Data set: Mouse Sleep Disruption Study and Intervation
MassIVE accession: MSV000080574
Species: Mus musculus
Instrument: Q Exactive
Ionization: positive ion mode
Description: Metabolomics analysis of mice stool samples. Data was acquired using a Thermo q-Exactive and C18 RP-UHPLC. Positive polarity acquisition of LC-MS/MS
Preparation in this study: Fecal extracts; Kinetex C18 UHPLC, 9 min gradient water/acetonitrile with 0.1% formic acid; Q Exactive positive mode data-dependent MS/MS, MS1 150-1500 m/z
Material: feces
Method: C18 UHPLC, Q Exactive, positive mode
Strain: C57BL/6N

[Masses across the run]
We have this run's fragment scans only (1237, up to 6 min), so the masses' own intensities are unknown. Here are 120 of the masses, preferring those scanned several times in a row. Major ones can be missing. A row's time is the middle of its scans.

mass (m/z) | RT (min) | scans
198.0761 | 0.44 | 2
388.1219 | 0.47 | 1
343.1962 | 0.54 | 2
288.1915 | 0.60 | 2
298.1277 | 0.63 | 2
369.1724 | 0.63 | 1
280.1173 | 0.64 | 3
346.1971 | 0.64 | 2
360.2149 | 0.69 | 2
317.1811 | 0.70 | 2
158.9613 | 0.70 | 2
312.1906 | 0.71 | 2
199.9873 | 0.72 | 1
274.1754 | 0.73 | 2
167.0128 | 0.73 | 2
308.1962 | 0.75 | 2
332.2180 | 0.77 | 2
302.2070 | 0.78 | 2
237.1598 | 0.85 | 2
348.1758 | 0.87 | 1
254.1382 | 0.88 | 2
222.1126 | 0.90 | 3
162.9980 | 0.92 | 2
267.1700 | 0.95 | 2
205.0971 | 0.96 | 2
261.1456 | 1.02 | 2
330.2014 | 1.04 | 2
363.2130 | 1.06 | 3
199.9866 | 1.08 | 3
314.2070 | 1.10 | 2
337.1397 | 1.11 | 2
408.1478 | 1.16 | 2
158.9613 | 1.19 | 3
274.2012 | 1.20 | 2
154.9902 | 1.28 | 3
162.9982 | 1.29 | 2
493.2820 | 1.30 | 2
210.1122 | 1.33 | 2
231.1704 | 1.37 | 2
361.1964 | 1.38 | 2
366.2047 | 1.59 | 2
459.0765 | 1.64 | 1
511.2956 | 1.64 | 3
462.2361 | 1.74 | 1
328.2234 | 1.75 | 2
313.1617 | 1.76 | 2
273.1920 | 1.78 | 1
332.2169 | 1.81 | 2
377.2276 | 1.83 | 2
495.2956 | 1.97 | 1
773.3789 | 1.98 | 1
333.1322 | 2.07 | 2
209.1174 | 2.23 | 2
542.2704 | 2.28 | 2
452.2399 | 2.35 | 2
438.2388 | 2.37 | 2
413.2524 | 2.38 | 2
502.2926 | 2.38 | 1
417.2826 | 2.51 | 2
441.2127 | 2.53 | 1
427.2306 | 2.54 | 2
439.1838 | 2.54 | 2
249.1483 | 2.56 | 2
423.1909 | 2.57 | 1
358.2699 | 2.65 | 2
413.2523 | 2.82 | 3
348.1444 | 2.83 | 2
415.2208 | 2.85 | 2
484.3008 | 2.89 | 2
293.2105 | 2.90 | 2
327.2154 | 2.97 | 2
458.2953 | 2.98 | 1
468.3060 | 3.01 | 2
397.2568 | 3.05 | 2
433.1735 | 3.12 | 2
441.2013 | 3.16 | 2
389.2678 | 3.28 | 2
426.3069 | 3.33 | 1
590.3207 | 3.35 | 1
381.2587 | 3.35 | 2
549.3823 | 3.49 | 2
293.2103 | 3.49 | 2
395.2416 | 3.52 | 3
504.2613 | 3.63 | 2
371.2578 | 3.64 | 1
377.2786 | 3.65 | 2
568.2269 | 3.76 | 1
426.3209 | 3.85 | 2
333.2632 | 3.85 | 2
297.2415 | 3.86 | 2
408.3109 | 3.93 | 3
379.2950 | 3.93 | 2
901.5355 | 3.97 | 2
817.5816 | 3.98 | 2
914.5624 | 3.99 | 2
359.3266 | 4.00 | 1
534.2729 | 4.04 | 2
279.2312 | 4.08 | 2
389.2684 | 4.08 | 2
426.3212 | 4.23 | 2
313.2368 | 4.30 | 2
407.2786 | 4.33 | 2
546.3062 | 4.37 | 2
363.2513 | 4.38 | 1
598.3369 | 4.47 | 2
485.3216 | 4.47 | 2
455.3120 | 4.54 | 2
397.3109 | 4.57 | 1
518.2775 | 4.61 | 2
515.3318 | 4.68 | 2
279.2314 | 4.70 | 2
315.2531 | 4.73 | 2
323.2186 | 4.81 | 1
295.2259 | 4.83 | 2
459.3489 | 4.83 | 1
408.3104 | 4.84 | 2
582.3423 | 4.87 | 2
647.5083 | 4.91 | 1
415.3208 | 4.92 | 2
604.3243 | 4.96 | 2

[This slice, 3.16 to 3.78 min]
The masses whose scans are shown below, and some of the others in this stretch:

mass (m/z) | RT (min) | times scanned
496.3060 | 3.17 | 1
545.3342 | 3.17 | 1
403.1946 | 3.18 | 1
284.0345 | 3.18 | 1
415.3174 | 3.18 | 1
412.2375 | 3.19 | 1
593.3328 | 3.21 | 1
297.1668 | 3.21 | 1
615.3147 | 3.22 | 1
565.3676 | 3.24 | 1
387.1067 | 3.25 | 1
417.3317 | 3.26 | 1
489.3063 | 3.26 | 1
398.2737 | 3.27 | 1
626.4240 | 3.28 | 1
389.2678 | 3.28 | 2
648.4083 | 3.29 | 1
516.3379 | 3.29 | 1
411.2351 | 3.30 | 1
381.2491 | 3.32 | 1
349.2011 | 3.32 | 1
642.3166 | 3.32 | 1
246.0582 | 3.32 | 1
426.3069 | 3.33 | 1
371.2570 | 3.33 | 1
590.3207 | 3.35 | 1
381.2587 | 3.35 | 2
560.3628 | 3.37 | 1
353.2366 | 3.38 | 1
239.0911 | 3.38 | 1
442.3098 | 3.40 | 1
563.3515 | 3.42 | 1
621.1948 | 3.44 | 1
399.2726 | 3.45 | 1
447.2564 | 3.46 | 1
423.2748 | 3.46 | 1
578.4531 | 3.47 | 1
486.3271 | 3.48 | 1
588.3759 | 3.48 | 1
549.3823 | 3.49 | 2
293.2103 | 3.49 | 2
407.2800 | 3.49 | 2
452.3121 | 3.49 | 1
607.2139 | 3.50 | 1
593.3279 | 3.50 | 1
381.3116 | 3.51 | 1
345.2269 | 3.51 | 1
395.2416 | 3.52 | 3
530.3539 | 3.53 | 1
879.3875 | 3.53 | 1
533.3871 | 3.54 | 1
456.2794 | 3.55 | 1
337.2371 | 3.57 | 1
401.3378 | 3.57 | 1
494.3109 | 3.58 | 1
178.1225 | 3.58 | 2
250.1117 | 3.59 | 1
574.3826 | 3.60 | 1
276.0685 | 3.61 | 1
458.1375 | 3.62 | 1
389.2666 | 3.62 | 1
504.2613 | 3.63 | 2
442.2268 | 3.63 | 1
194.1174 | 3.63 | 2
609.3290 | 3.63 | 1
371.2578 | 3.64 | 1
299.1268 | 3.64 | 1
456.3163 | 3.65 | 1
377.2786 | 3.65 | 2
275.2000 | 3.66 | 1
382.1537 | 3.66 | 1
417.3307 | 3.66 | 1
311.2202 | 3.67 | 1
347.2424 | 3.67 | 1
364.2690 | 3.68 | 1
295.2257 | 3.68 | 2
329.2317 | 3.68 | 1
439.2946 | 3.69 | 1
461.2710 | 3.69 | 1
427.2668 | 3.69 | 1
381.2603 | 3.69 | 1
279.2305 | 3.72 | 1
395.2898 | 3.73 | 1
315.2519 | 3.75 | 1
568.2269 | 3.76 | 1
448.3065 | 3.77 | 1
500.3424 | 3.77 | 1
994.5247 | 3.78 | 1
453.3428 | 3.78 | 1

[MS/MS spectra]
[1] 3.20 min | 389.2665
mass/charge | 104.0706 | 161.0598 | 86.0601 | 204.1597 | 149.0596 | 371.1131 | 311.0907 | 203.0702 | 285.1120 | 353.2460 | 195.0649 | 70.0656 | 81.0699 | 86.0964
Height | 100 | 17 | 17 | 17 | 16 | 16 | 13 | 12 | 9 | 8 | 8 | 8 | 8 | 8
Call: Ion formula probably C24H37O4+. This scan alone may not settle the call. Much of the strong signal is not assigned to this ion.

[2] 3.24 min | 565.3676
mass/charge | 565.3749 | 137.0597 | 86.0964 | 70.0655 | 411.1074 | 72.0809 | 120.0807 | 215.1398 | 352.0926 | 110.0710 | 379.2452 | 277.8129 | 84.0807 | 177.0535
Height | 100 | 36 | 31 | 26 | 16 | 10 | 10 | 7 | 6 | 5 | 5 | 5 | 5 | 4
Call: Low-mass fragments fit 120.0807 C8H10N+, 110.0710 C5H8N3+, 86.0964 C5H12N+, 84.0807 C5H10N+, 72.0809 C4H10N+, 70.0655 C4H8N+. Often a marker: 120.0807 (phenylalanine immonium), 86.0964 (leucine or isoleucine immonium), 70.0655 (proline immonium); isomers are possible.

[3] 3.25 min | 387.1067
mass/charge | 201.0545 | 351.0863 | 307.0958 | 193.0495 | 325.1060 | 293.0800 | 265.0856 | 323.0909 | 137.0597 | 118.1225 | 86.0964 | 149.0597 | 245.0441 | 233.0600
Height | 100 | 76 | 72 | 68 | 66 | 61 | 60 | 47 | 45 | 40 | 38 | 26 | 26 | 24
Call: Neutral losses: 2 H2O to 351.0863, CH2O2 + H2O to 323.0909. Low-mass fragments fit 118.1225 C6H16NO+, 86.0964 C5H12N+. Often a marker: 86.0964 (leucine or isoleucine immonium); isomers are possible.

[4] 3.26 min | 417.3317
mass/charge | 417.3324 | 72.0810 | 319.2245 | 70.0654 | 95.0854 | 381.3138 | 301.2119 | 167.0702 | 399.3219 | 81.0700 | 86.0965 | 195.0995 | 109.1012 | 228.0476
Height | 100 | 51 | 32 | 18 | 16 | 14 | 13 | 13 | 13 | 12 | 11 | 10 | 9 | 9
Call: Composition C22H45N2O5+; not identified further. (p = 0.99).
Assigned peaks:
  70.0654 C4H8N+
  72.0810 C4H10N+
  81.0700 C6H9+
  86.0965 C5H12N+
  95.0854 C7H11+
  109.1012 C8H13+
  167.0702 C9H11O3+
  301.2119 C15H29N2O4+ (C7H16O lost)
  319.2245 C15H31N2O5+ (C7H14 lost)
  399.3219 C22H43N2O4+ (H2O lost)
  417.3324 precursor

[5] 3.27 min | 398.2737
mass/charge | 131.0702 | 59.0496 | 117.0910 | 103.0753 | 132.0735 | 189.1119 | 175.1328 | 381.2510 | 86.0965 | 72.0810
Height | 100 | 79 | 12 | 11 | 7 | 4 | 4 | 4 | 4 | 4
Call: Ion C18H40NO8+, likely [M+NH4]+ of C18H36O8; structure open. (p = 0.99). Class: Organooxygen compounds.
Assigned peaks:
  59.0496 C3H7O+
  103.0753 C5H11O2+
  117.0910 C6H13O2+
  131.0702 C6H11O3+
  175.1328 C9H19O3+
  189.1119 C9H17O4+
Candidates for C18H36O8 [M+NH4]+, with the chance of each:
  CC(O)COC(C)COC(C)COC(C)COC(C)COC(C)C(=O)O (in silico): 0.20
  CC(O)COC(C)COC(C)COC(C)C(=O)OC(C)COC(C)CO: 0.03
  other: 0.77

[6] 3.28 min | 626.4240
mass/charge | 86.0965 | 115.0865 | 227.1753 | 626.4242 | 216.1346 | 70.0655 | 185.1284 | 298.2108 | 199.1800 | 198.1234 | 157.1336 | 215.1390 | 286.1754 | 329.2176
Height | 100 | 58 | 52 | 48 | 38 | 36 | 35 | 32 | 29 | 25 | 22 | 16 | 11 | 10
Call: Ion C30H56N7O7+, likely [M+H]+ of C30H55N7O7; structure open. (p = 0.99). Class: Carboxylic acids and derivatives.
Assigned peaks:
  70.0655 C4H8N+
  86.0965 C5H12N+
  115.0865 C5H11N2O+
  157.1336 C8H17N2O+
  185.1284 C9H17N2O2+
  198.1234 C9H16N3O2+
  199.1800 C11H23N2O+
  215.1390 C10H19N2O3+
  216.1346 C9H18N3O3+
  227.1753 C12H23N2O2+
  286.1754 C13H24N3O4+
  329.2176 C15H29N4O4+
  626.4242 precursor

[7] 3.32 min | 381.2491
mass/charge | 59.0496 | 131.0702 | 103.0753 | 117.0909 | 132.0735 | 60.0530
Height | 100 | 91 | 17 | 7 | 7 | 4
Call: Ion C18H37O8+, likely [M+H]+ of C18H36O8; structure open. (p = 0.96). Class: Organooxygen compounds.
Assigned peaks:
  59.0496 C3H7O+
  103.0753 C5H11O2+
  117.0909 C6H13O2+
  131.0702 C6H11O3+
Candidates for C18H36O8 [M+H]+, with the chance of each:
  CC(O)COC(C)COC(C)COC(C)COC(C)COC(C)C(=O)O (in silico): 0.18
  CC(O)COC(C)COC(C)COC(C)C(=O)OC(C)COC(C)CO: 0.05
  CC(O)COC(C)COC(C)COC(C)COC(C)COCCC(=O)O: 0.03
  other: 0.74

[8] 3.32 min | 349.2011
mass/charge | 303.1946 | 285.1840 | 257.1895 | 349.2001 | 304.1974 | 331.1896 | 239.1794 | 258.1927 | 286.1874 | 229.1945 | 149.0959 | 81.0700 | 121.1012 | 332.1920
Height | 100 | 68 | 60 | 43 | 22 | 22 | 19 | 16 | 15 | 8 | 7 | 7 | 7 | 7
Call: Ion C20H29O5+, likely [M+H]+ of C20H28O5; structure open. (p = 0.99).
Assigned peaks:
  81.0700 C6H9+
  121.1012 C9H13+
  149.0959 C10H13O+
  229.1945 C17H25+ (C3H4O5 lost)
  239.1794 C18H23+ (C2H6O5 lost)
  257.1895 C18H25O+ (C2H4O4 lost)
  285.1840 C19H25O2+ (CH2O2 + H2O lost)
  303.1946 C19H27O3+ (CH2O2 lost)
  331.1896 C20H27O4+ (H2O lost)
  349.2001 precursor
Candidates for C20H28O5 [M+H]+, with the chance of each:
  Gibberellin A53, C=C1CC23CC1(O)CCC2C1(C)CCCC(C)(C(=O)O)C1C3C(=O)O: 0.09
  C=C1CC23CC1CCC2C1(CO)CCCC(C)(C(=O)O)C1C3C(=O)O: 0.07
  C=C1CC2(C=O)CC1CCC2C1(C)CCCC(C)(C(=O)O)C1C(=O)O: 0.03
  other: 0.81

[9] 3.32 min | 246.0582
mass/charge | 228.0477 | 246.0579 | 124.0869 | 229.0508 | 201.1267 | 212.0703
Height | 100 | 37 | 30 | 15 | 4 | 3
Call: Ion C13H12NO2S+, likely [M+H]+ of C13H11NO2S; structure open. (p = 0.95).
Assigned peaks:
  228.0477 C13H10NOS+ (H2O lost)
  246.0579 precursor

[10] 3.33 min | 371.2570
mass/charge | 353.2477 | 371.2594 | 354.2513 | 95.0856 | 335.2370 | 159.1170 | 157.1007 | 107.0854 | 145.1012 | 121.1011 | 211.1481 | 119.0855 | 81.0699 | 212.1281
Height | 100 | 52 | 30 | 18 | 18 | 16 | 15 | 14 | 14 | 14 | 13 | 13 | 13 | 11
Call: Composition C24H35O3+; not identified further. (p = 1.00). Class: Steroids and steroid derivatives.
Assigned peaks:
  81.0699 C6H9+
  95.0856 C7H11+
  107.0854 C8H11+
  119.0855 C9H11+
  121.1011 C9H13+
  145.1012 C11H13+
  157.1007 C12H13+
  159.1170 C12H15+
  211.1481 C16H19+ (C8H16O3 lost)
  335.2370 C24H31O+ (2 H2O lost)
  353.2477 C24H33O2+ (H2O lost)
  371.2594 precursor

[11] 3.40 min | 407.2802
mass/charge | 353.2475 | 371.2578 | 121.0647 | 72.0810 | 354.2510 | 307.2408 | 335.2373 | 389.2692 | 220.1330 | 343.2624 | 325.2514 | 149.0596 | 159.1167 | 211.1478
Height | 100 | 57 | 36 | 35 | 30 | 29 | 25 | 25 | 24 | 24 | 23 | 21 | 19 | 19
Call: Neutral losses: H2O to 389.2692, 2 H2O to 371.2578, 3 H2O to 353.2475. Low-mass fragments fit 159.1167 C12H15+, 72.0810 C4H10N+.

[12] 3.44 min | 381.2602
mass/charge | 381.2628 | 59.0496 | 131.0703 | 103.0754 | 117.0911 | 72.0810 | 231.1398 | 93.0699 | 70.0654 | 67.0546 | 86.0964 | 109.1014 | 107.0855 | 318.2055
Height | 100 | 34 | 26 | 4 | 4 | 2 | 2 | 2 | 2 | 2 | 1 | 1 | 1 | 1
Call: Low-mass fragments fit 117.0911 C6H13O2+, 103.0754 C5H11O2+, 93.0699 C7H9+, 72.0810 C4H10N+, 70.0654 C4H8N+, 59.0496 C3H7O+.

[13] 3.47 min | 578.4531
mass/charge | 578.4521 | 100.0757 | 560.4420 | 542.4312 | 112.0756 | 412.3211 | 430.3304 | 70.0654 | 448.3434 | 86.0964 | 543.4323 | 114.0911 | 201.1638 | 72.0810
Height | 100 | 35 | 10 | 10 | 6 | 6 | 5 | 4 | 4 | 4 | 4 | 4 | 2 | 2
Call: Ion C33H60N3O5+, likely [M+H]+ of C33H59N3O5; structure open. (p = 0.98). Class: Steroids and steroid derivatives.
Assigned peaks:
  70.0654 C4H8N+
  72.0810 C4H10N+
  86.0964 C5H12N+
  100.0757 C5H10NO+
  112.0756 C6H10NO+
  114.0911 C6H12NO+
  201.1638 C15H21+
  430.3304 C27H44NO3+ (C6H16N2O2 lost)
  448.3434 C27H46NO4+ (C6H14N2O lost)
  542.4312 C33H56N3O3+ (2 H2O lost)
  560.4420 C33H58N3O4+ (H2O lost)
  578.4521 precursor
Candidates for C33H59N3O5 [M+H]+, with the chance of each:
  CC(=O)NCCCCNCCCNC(=O)CCC(C)C1CCC2C3C(O)C(O)C4CC(O)CCC4(C)C3CCC12C: 0.12
  N-acetyl-spermidine-CA, CC(=O)NCCCCNCCCNC(=O)CCC(C)C1CCC2C3C(O)CC4CC(O)CCC4(C)C3CC(O)C12C: 0.09
  CC(=O)NCCCNCCCCNC(=O)CCC(C)C1CCC2C3C(O)CC4CC(O)CCC4(C)C3CC(O)C12C (in silico): 0.03
  other: 0.76

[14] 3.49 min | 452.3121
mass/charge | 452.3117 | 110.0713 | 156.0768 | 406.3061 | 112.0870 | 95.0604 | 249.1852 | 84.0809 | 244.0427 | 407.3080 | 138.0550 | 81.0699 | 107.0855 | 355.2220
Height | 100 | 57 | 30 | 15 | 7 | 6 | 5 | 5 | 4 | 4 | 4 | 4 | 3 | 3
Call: Ion C24H42N3O5+, likely [M+H]+ of C24H41N3O5; structure open. (p = 0.90). Class: Carboxylic acids and derivatives.
Assigned peaks:
  81.0699 C6H9+
  84.0809 C5H10N+
  95.0604 C5H7N2+
  107.0855 C8H11+
  110.0713 C5H8N3+
  112.0870 C5H10N3+
  138.0550 C7H8NO2+
  156.0768 C6H10N3O2+
  249.1852 C16H25O2+
  355.2220 C18H31N2O5+ (C6H11N lost)
  406.3061 C23H40N3O3+ (CH2O2 lost)
  452.3117 precursor
Candidates for C24H41N3O5 [M+H]+, with the chance of each:
  O=C(O)CCCCCCCCCCCCCCCCC(=O)NC(Cc1cnc[nH]1)C(=O)O (in silico): 0.12
  O=C(CCCCCCCC1OC1CCCCCCCCO)NC(Cc1cnc[nH]1)C(=O)O (in silico): 0.04
  other: 0.84

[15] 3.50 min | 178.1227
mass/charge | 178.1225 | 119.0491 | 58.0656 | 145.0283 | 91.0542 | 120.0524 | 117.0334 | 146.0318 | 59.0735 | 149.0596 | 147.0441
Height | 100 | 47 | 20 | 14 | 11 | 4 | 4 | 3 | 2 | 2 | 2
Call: Composition C11H16NO+; not identified further. This scan alone may not settle the call. (p = 0.98).
Assigned peaks:
  58.0656 C3H8N+ (C8H8O lost)
  91.0542 C7H7+ (C4H9NO lost)
  119.0491 C8H7O+ (C3H9N lost)
  178.1225 precursor
Candidates for C11H16NO [M]+, with the chance of each:
  (2-formylphenyl)methyl-trimethylazanium, C[N+](C)(C)Cc1ccccc1C=O: 0.28
  trimethyl(phenacyl)azanium, C[N+](C)(C)CC(=O)c1ccccc1: 0.16
  (3-formylphenyl)methyl-trimethylazanium, C[N+](C)(C)Cc1cccc(C=O)c1: 0.10
  other: 0.46

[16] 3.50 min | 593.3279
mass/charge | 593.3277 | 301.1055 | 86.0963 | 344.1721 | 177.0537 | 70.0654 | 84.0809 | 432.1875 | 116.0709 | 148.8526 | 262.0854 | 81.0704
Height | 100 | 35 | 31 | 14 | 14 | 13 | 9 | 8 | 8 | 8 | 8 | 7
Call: Low-mass fragments fit 116.0709 C5H10NO2+, 86.0963 C5H12N+, 84.0809 C5H10N+, 81.0704 C6H9+, 70.0654 C4H8N+. Often a marker: 86.0963 (leucine or isoleucine immonium), 84.0809 (lysine or pipecolate immonium), 70.0654 (proline immonium); isomers are possible.

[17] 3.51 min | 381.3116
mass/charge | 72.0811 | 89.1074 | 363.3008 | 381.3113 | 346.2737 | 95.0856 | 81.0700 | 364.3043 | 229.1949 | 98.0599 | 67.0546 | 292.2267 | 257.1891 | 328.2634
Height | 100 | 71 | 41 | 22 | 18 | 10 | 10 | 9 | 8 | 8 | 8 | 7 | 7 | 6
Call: Ion C22H41N2O3+, likely [M+H]+ of C22H40N2O3; structure open. (p = 0.82).
Assigned peaks:
  67.0546 C5H7+
  72.0811 C4H10N+
  81.0700 C6H9+
  89.1074 C4H13N2+
  95.0856 C7H11+
  98.0599 C5H8NO+
  292.2267 C18H30NO2+ (C4H11NO lost)
  328.2634 C22H34NO+ (2 H2O + NH3 lost)
  346.2737 C22H36NO2+ (H2O + NH3 lost)
  363.3008 C22H39N2O2+ (H2O lost)
  381.3113 precursor
Candidates for C22H40N2O3 [M+H]+, with the chance of each:
  CCCCCC(O)C=CC1CCC(=O)C1CCCCC(=O)NCCCCN (in silico): 0.11
  other: 0.89

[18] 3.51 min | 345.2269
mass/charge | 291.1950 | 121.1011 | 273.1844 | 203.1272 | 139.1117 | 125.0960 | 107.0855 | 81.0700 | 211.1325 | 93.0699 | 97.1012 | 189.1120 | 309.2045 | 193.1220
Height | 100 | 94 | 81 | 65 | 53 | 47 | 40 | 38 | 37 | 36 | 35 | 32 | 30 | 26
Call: Ion C18H33O6+, likely [M+H]+ of C18H32O6; structure open. (p = 0.98).
Assigned peaks:
  81.0700 C6H9+
  93.0699 C7H9+
  97.1012 C7H13+
  107.0855 C8H11+
  121.1011 C9H13+
  125.0960 C8H13O+
  139.1117 C9H15O+
  189.1120 C9H17O4+ (C9H16O2 lost)
  203.1272 C10H19O4+ (C8H14O2 lost)
  211.1325 C12H19O3+ (C6H14O3 lost)
  273.1844 C18H25O2+
  291.1950 C18H27O3+ (3 H2O lost)
  309.2045 C18H29O4+ (2 H2O lost)
Candidates for C18H32O6 [M+H]+, with the chance of each:
  delta14-9-PhytoF, CCC(O)C=CC(O)C1CC(O)C(CCCCCCCC(=O)O)O1: 0.13
  FA 18:2+4O, CCC(O)C1CC(O)C(C=CC(O)CCCCCCCC(=O)O)O1: 0.08
  delta10-13-PhytoF, CCC1OC(C(O)C=CC(O)CCCCCCCC(=O)O)CC1O: 0.06
  delta14-10-PhytoF, CCC(O)C=CC1OC(C(O)CCCCCCCC(=O)O)CC1O: 0.04
  other: 0.69

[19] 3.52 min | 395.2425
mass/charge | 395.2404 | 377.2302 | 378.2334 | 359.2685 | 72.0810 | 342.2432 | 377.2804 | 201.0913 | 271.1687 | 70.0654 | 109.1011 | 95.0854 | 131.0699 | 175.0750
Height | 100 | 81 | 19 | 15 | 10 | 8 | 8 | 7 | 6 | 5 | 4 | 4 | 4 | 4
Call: Low-mass fragments fit 72.0810 C4H10N+, 70.0654 C4H8N+.

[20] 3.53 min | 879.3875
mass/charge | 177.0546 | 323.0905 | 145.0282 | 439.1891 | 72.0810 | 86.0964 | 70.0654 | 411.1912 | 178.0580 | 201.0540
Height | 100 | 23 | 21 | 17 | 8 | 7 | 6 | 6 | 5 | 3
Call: Low-mass fragments fit 86.0964 C5H12N+, 72.0810 C4H10N+, 70.0654 C4H8N+.

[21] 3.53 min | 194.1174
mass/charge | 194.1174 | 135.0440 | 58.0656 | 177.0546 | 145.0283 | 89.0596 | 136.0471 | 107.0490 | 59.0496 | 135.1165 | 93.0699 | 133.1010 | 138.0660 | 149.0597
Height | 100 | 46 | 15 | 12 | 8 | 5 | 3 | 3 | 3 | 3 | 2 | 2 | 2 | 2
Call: Ion formula probably C11H16NO2+. (p = 0.79).
Assigned peaks:
  58.0656 C3H8N+ (C8H8O2 lost)
  59.0496 C3H7O+ (C8H9NO lost)
  93.0699 C7H9+ (C4H7NO2 lost)
  107.0490 C7H7O+ (C4H9NO lost)
  133.1010 C10H13+ (CH3NO2 lost)
  135.0440 C8H7O2+ (C3H9N lost)
  135.1165 C10H15+ (CHNO2 lost)
  149.0597 C9H9O2+ (C2H7N lost)
  194.1174 precursor
Candidates for C11H16NO2 [M]+, with the chance of each:
  (4-carboxyphenyl)methyl-trimethylazanium, C[N+](C)(C)Cc1ccc(C(=O)O)cc1: 0.16
  other: 0.84

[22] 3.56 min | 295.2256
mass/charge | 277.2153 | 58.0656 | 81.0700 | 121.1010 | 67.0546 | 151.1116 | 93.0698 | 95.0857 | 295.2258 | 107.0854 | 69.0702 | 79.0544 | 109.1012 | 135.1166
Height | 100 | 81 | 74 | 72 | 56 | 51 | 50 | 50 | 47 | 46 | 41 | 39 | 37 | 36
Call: Composition C18H31O3+; not identified further. (p = 1.00).
Assigned peaks:
  67.0546 C5H7+
  69.0702 C5H9+
  79.0544 C6H7+
  81.0700 C6H9+
  93.0698 C7H9+
  95.0857 C7H11+
  107.0854 C8H11+ (C10H20O3 lost)
  109.1012 C8H13+ (C10H18O3 lost)
  121.1010 C9H13+ (C9H18O3 lost)
  135.1166 C10H15+ (C8H16O3 lost)
  151.1116 C10H15O+ (C8H16O2 lost)
  277.2153 C18H29O2+ (H2O lost)
  295.2258 precursor

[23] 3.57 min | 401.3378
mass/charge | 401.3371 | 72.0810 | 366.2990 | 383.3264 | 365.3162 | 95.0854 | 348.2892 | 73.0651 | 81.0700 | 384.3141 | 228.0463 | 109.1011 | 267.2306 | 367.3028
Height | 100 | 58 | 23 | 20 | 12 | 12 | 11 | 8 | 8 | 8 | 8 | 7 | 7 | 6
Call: Ion C22H45N2O4+, likely [M+H]+ of C22H44N2O4; structure open. (p = 0.97).
Assigned peaks:
  72.0810 C4H10N+
  73.0651 C4H9O+
  81.0700 C6H9+
  95.0854 C7H11+
  109.1011 C8H13+
  267.2306 C17H31O2+ (C5H14N2O2 lost)
  348.2892 C22H38NO2+ (2 H2O + NH3 lost)
  365.3162 C22H41N2O2+ (2 H2O lost)
  366.2990 C22H40NO3+ (H2O + NH3 lost)
  383.3264 C22H43N2O3+ (H2O lost)
  401.3371 precursor

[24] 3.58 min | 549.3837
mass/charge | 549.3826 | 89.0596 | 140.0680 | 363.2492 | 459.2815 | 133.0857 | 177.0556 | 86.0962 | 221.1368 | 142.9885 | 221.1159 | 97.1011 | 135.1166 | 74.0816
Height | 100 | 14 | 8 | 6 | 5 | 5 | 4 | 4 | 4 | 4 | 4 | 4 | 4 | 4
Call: Low-mass fragments fit 135.1166 C10H15+, 97.1011 C7H13+, 89.0596 C4H9O2+, 86.0962 C5H12N+. Often a marker: 89.0596 (polyethylene glycol unit), 86.0962 (leucine or isoleucine immonium); isomers are possible.

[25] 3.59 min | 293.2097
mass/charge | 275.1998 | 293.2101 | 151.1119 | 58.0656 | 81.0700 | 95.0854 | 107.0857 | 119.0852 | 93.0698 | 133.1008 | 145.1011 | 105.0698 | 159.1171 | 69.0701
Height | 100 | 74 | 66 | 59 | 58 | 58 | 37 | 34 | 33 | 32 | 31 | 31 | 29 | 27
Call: Composition C18H29O3+; not identified further. (p = 1.00). Class: Fatty Acyls.
Assigned peaks:
  69.0701 C5H9+
  81.0700 C6H9+
  93.0698 C7H9+
  95.0854 C7H11+ (C11H18O3 lost)
  105.0698 C8H9+ (C10H20O3 lost)
  107.0857 C8H11+ (C10H18O3 lost)
  119.0852 C9H11+ (C9H18O3 lost)
  133.1008 C10H13+ (C8H16O3 lost)
  145.1011 C11H13+ (C7H16O3 lost)
  151.1119 C10H15O+ (C8H14O2 lost)
  159.1171 C12H15+ (C6H14O3 lost)
  275.1998 C18H27O2+ (H2O lost)
  293.2101 precursor

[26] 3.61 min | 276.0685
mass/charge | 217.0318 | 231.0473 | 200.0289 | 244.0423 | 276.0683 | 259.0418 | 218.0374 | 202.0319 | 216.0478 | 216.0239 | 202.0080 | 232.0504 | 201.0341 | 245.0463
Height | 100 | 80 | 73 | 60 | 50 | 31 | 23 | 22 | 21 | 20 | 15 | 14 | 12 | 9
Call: Composition C14H14NO3S+; not identified further. (p = 0.90).
Assigned peaks:
  200.0289 C12H8OS+•
  202.0080 C11H6O2S+•
  216.0239 C12H8O2S+•
  216.0478 C12H10NOS+ (C2H4O2 lost)
  217.0318 C12H9O2S+ (C2H5NO lost)
  231.0473 C13H11O2S+ (CH3NO lost)
  244.0423 C13H10NO2S+ (CH4O lost)
  259.0418 C14H11O3S+ (NH3 lost)
  276.0683 precursor

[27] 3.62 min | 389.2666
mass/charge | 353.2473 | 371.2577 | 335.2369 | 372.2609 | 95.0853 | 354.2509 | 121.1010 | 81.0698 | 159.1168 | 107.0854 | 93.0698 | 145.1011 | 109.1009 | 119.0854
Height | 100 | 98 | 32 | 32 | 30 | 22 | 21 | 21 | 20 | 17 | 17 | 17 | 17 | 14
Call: Composition C24H37O4+; not identified further. (p = 1.00). Class: Steroids and steroid derivatives.
Assigned peaks:
  81.0698 C6H9+
  93.0698 C7H9+
  95.0853 C7H11+
  107.0854 C8H11+
  109.1009 C8H13+
  119.0854 C9H11+
  121.1010 C9H13+
  145.1011 C11H13+
  159.1168 C12H15+
  335.2369 C24H31O+ (3 H2O lost)
  353.2473 C24H33O2+ (2 H2O lost)
  371.2577 C24H35O3+ (H2O lost)

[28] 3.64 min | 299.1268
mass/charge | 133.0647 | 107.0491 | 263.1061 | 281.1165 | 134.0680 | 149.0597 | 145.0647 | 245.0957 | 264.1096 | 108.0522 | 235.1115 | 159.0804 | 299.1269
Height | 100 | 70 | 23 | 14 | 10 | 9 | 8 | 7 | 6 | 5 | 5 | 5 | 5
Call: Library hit: Enterolactone; C18H18O4; [M+H]+; O=C1OCC(Cc2cccc(O)c2)C1Cc1cccc(O)c1. Belongs to Lignans, neolignans and related compounds > Furanoid lignans.
Assigned peaks:
  107.0491 C7H7O+ (C11H12O3 lost)
  133.0647 C9H9O+ (C9H10O3 lost)
  145.0647 C10H9O+ (C8H10O3 lost)
  149.0597 C9H9O2+ (C9H10O2 lost)
  159.0804 C11H11O+ (C7H8O3 lost)
  235.1115 C17H15O+ (CH2O2 + H2O lost)
  245.0957 C18H13O+ (3 H2O lost)
  263.1061 C18H15O2+ (2 H2O lost)
  281.1165 C18H17O3+ (H2O lost)
  299.1269 precursor

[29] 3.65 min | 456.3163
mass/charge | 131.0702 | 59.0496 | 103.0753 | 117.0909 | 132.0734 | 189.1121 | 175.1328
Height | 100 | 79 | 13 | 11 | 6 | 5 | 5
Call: Ion C21H46NO9+, likely [M+NH4]+ of C21H42O9; structure open. (p = 0.99). Class: Organooxygen compounds.
Assigned peaks:
  59.0496 C3H7O+
  103.0753 C5H11O2+
  117.0909 C6H13O2+
  131.0702 C6H11O3+
  175.1328 C9H19O3+
  189.1121 C9H17O4+
Candidates for C21H42O9 [M+NH4]+, with the chance of each:
  CC(O)COC(C)COC(C)COC(C)COC(C)COC(C)COC(C)C(=O)O (in silico): 0.15
  CC(O)COC(C)COC(C)COC(C)COC(C)COC(C)COCCC(=O)O: 0.05
  other: 0.80

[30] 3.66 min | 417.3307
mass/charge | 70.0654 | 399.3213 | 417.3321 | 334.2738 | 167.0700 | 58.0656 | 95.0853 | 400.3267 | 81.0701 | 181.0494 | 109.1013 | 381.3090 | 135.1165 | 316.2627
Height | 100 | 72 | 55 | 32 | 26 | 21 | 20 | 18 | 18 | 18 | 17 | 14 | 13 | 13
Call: Ion formula probably C22H45N2O5+. Another ion of the same compound would help confirm this. (p = 0.52).
Assigned peaks:
  58.0656 C3H8N+
  70.0654 C4H8N+
  81.0701 C6H9+
  95.0853 C7H11+
  109.1013 C8H13+
  135.1165 C10H15+
  167.0700 C9H11O3+
  181.0494 C9H9O4+
  316.2627 C21H34NO+
  334.2738 C21H36NO2+
  381.3090 C22H41N2O3+ (2 H2O lost)
  399.3213 C22H43N2O4+ (H2O lost)
  417.3321 precursor

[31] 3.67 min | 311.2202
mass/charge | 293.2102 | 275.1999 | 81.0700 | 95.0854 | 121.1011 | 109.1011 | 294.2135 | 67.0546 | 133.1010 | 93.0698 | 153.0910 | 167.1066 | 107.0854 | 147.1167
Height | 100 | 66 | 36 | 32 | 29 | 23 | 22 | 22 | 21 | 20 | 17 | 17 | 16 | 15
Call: Composition C18H31O4+; not identified further. (p = 1.00). Class: Fatty Acyls.
Assigned peaks:
  67.0546 C5H7+
  81.0700 C6H9+
  93.0698 C7H9+
  95.0854 C7H11+
  107.0854 C8H11+
  109.1011 C8H13+
  121.1011 C9H13+ (C9H18O4 lost)
  133.1010 C10H13+ (C8H18O4 lost)
  147.1167 C11H15+ (C7H16O4 lost)
  153.0910 C9H13O2+ (C9H18O2 lost)
  167.1066 C10H15O2+ (C8H16O2 lost)
  275.1999 C18H27O2+ (2 H2O lost)
  293.2102 C18H29O3+ (H2O lost)

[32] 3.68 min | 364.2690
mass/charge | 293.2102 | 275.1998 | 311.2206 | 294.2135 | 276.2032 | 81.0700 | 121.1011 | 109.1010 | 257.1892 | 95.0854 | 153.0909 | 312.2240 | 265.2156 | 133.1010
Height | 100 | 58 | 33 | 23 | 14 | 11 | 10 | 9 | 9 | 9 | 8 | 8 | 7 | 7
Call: Ion C18H38NO6+, likely [M+NH4]+ of C18H34O6; structure open. (p = 0.97). Class: Fatty Acyls.
Assigned peaks:
  81.0700 C6H9+
  95.0854 C7H11+
  109.1010 C8H13+
  121.1011 C9H13+
  133.1010 C10H13+
  153.0909 C9H13O2+
  265.2156 C17H29O2+
  275.1998 C18H27O2+
  293.2102 C18H29O3+
  311.2206 C18H31O4+ (2 H2O + NH3 lost)
Candidates for C18H34O6 [M+NH4]+, with the chance of each:
  Phloionic acid, O=C(O)CCCCCCCC(O)C(O)CCCCCCCC(=O)O: 0.46
  other: 0.54

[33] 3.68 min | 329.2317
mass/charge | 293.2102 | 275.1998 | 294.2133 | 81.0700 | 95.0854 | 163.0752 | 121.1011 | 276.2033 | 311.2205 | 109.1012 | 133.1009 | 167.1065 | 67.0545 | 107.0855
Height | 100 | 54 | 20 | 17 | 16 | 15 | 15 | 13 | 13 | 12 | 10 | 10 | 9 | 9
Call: Comes out with scan 32, and together they fit one molecule, C18H34O6, as [M+NH4]+ there and [M+H-H2O]+ here. The ion is then C18H33O5+.
Assigned peaks:
  67.0545 C5H7+
  81.0700 C6H9+
  95.0854 C7H11+
  107.0855 C8H11+
  109.1012 C8H13+
  121.1011 C9H13+
  133.1009 C10H13+
  163.0752 C10H11O2+
  167.1065 C10H15O2+ (C8H18O3 lost)
  275.1998 C18H27O2+ (3 H2O lost)
  293.2102 C18H29O3+ (2 H2O lost)
  311.2205 C18H31O4+ (H2O lost)

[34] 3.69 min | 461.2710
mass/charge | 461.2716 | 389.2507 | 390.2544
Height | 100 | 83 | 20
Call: Elutes with scan 29, and together they fit one molecule, C21H42O9, as [M+NH4]+ there and [M+Na]+ here. Tentatively CCCCCCOCCOCCOCCOCCOCCOCCOCCC(=O)O or a related isomer (C21H42O9, [M+Na]+). (p = 0.51). Class: Carboxylic acids and derivatives.
Assigned peaks:
  389.2507 C18H38NaO7+ (C3H4O2 lost)
  461.2716 precursor
Candidates for C21H42O9 [M+Na]+, with the chance of each:
  CCCCCCOCCOCCOCCOCCOCCOCCOCCC(=O)O: 0.38
  CC(O)COC(C)COC(C)COC(C)COC(C)COC(C)COCCC(=O)O: 0.17
  CC(O)COC(C)COC(C)COC(C)COC(C)COC(C)COC(C)C(=O)O (in silico): 0.03
  other: 0.42

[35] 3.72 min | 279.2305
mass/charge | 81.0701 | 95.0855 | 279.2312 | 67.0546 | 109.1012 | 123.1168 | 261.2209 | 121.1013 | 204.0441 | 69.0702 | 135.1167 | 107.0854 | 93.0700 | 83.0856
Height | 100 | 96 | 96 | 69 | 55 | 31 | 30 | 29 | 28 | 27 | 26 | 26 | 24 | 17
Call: Composition C18H31O2+; not identified further. (p = 1.00). Class: Fatty Acyls.
Assigned peaks:
  67.0546 C5H7+
  69.0702 C5H9+
  81.0701 C6H9+ (C12H22O2 lost)
  83.0856 C6H11+ (C12H20O2 lost)
  93.0700 C7H9+ (C11H22O2 lost)
  95.0855 C7H11+ (C11H20O2 lost)
  107.0854 C8H11+ (C10H20O2 lost)
  109.1012 C8H13+ (C10H18O2 lost)
  121.1013 C9H13+ (C9H18O2 lost)
  123.1168 C9H15+ (C9H16O2 lost)
  135.1167 C10H15+ (C8H16O2 lost)
  261.2209 C18H29O+ (H2O lost)
  279.2312 precursor

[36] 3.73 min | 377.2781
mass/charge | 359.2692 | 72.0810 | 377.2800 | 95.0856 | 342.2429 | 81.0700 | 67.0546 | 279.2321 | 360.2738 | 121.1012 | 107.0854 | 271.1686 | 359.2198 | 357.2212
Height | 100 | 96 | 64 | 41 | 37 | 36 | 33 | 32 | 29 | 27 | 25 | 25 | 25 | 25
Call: Ion C22H37N2O3+, likely [M+H]+ of C22H36N2O3; structure open. (p = 0.90).
Assigned peaks:
  67.0546 C5H7+
  72.0810 C4H10N+
  81.0700 C6H9+
  95.0856 C7H11+
  107.0854 C8H11+
  121.1012 C9H13+
  279.2321 C18H31O2+ (C4H6N2O lost)
  342.2429 C22H32NO2+ (H2O + NH3 lost)
  359.2692 C22H35N2O2+ (H2O lost)
  377.2800 precursor

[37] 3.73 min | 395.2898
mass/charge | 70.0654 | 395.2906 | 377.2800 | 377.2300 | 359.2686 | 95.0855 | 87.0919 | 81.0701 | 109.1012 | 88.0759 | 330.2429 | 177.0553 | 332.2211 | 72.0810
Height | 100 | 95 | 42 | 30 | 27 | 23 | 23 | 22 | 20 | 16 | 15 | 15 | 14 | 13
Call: Composition C22H39N2O4+; not identified further. (p = 0.99).
Assigned peaks:
  70.0654 C4H8N+
  72.0810 C4H10N+
  81.0701 C6H9+
  87.0919 C4H11N2+
  88.0759 C4H10NO+
  95.0855 C7H11+
  109.1012 C8H13+
  177.0553 C10H9O3+
  330.2429 C21H32NO2+
  332.2211 C20H30NO3+
  359.2686 C22H35N2O2+ (2 H2O lost)
  377.2800 C22H37N2O3+ (H2O lost)
  395.2906 precursor

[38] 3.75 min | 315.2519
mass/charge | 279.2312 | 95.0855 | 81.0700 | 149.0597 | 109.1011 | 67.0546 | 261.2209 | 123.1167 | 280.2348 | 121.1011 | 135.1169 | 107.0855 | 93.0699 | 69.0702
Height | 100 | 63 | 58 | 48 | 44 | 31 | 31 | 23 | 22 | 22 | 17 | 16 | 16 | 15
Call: A weak lead: FA 18:1;O2, C18H34O4, [M+H]+. (p = 0.53).
Assigned peaks:
  67.0546 C5H7+
  69.0702 C5H9+
  81.0700 C6H9+
  93.0699 C7H9+
  95.0855 C7H11+
  107.0855 C8H11+
  109.1011 C8H13+
  121.1011 C9H13+
  123.1167 C9H15+ (C9H20O4 lost)
  135.1169 C10H15+
  261.2209 C18H29O+ (3 H2O lost)
  279.2312 C18H31O2+ (2 H2O lost)

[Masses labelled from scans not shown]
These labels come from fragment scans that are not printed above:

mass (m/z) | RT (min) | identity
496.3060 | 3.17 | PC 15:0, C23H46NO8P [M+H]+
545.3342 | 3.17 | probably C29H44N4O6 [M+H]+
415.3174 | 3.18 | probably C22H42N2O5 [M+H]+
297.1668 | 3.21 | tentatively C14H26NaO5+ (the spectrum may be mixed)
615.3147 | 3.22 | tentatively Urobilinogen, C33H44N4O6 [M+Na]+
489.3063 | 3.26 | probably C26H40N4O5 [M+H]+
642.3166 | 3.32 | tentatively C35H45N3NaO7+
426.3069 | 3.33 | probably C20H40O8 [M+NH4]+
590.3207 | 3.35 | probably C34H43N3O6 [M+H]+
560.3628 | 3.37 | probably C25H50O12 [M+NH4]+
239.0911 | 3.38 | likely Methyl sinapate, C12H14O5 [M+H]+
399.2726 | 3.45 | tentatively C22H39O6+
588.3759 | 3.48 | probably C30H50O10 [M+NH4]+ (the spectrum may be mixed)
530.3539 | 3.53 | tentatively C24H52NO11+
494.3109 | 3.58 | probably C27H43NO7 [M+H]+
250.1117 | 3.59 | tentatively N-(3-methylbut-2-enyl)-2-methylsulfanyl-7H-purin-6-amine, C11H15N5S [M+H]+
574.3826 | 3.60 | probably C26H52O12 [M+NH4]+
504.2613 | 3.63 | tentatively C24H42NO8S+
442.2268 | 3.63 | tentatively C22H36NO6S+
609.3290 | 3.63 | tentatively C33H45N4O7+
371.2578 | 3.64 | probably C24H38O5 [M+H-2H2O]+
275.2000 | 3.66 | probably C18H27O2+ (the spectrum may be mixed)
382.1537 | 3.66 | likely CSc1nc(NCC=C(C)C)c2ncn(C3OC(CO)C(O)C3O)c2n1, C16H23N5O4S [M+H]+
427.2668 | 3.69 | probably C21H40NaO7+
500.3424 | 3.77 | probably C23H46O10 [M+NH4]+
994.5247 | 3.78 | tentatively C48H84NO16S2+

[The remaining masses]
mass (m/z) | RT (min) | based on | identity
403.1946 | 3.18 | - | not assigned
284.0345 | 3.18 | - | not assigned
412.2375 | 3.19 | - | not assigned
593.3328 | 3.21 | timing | probably [M+H]+ of the molecule that gives 615.3147 (tentatively Urobilinogen)
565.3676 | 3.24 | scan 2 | not assigned
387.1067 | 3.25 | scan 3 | not assigned
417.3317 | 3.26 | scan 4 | C22H45N2O5+
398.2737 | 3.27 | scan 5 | probably C18H36O8 [M+NH4]+
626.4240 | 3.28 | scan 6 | probably C30H55N7O7 [M+H]+
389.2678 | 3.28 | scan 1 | tentatively C24H37O4+ (the spectrum may be mixed)
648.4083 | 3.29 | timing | probably [M+Na]+ of the molecule that gives 626.4240 (C30H55N7O7)
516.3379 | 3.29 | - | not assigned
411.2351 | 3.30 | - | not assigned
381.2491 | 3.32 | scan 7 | probably C18H36O8 [M+H]+
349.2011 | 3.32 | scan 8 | probably C20H28O5 [M+H]+
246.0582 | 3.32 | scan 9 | probably C13H11NO2S [M+H]+
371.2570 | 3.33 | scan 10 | C24H35O3+
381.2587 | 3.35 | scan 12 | not assigned
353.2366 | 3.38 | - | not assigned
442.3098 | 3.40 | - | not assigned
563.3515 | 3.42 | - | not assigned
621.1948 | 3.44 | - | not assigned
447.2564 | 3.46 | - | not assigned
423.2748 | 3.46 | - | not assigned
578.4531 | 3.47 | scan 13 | probably C33H59N3O5 [M+H]+
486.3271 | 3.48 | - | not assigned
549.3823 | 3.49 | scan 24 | not assigned
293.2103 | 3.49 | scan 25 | C18H29O3+
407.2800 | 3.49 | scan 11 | not assigned
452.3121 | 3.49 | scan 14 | probably C24H41N3O5 [M+H]+
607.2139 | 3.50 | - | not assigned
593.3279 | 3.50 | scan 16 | not assigned
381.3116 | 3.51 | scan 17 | probably C22H40N2O3 [M+H]+
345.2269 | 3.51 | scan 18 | probably C18H32O6 [M+H]+
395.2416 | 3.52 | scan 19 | not assigned
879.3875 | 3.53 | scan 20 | not assigned
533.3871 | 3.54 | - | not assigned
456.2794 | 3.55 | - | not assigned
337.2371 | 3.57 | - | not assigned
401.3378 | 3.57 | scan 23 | probably C22H44N2O4 [M+H]+
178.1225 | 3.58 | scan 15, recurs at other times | probably C11H16NO+ (perhaps background, or a peak's tail)
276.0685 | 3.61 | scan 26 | C14H14NO3S+
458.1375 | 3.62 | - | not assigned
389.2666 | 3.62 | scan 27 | C24H37O4+
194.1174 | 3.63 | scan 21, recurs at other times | tentatively C11H16NO2+ (perhaps background, or a peak's tail)
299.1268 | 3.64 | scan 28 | putatively Enterolactone, C18H18O4 [M+H]+
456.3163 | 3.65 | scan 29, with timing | probably [M+NH4]+ of the molecule that gives 461.2710 (tentatively CCCCCCOCCOCCOCCOCCOCCOCCOCCC(=O)O or an isomer), usually a lab contaminant
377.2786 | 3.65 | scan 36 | probably C22H36N2O3 [M+H]+
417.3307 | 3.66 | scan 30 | tentatively C22H45N2O5+
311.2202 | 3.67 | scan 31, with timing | probably [M+H-2H2O]+ of the molecule that gives 364.2690 (C18H34O6)
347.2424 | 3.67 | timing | probably [M+H]+ of the molecule that gives 364.2690 (C18H34O6)
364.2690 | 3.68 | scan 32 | probably C18H34O6 [M+NH4]+
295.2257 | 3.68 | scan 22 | C18H31O3+
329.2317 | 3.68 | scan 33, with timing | probably [M+H-H2O]+ of the molecule that gives 364.2690 (C18H34O6)
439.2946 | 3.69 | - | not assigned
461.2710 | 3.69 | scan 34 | tentatively CCCCCCOCCOCCOCCOCCOCCOCCOCCC(=O)O or an isomer, C21H42O9 [M+Na]+, usually a lab contaminant
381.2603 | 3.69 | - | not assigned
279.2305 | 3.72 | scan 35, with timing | probably [M+H-2H2O]+ of the molecule that gives 315.2519 (tentatively FA 18:1;O2)
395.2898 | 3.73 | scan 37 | C22H39N2O4+
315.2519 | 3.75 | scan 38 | tentatively FA 18:1;O2, C18H34O4 [M+H]+
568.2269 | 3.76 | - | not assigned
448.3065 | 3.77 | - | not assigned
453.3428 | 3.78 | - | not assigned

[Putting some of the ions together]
- At 3.22 min, 2 masses probably come from one molecule, tentatively Urobilinogen (C33H44N4O6): 615.3147 [M+Na]+ and 593.3328 [M+H]+.
- At 3.28 min, 2 masses probably come from one molecule, C30H55N7O7: 626.4240 [M+H]+ and 648.4083 [M+Na]+.
- At 3.68 min, 4 masses probably come from one molecule, C18H34O6: 364.2690 [M+NH4]+, 347.2424 [M+H]+, 329.2317 [M+H-H2O]+ and 311.2202 [M+H-2H2O]+.
- At 3.69 min, 2 masses probably come from one molecule, tentatively CCCCCCOCCOCCOCCOCCOCCOCCOCCC(=O)O or an isomer (C21H42O9), usually a lab contaminant: 461.2710 [M+Na]+ and 456.3163 [M+NH4]+.
- At 3.75 min, 2 masses probably come from one molecule, tentatively FA 18:1;O2 (C18H34O4): 315.2519 [M+H]+ and 279.2305 [M+H-2H2O]+.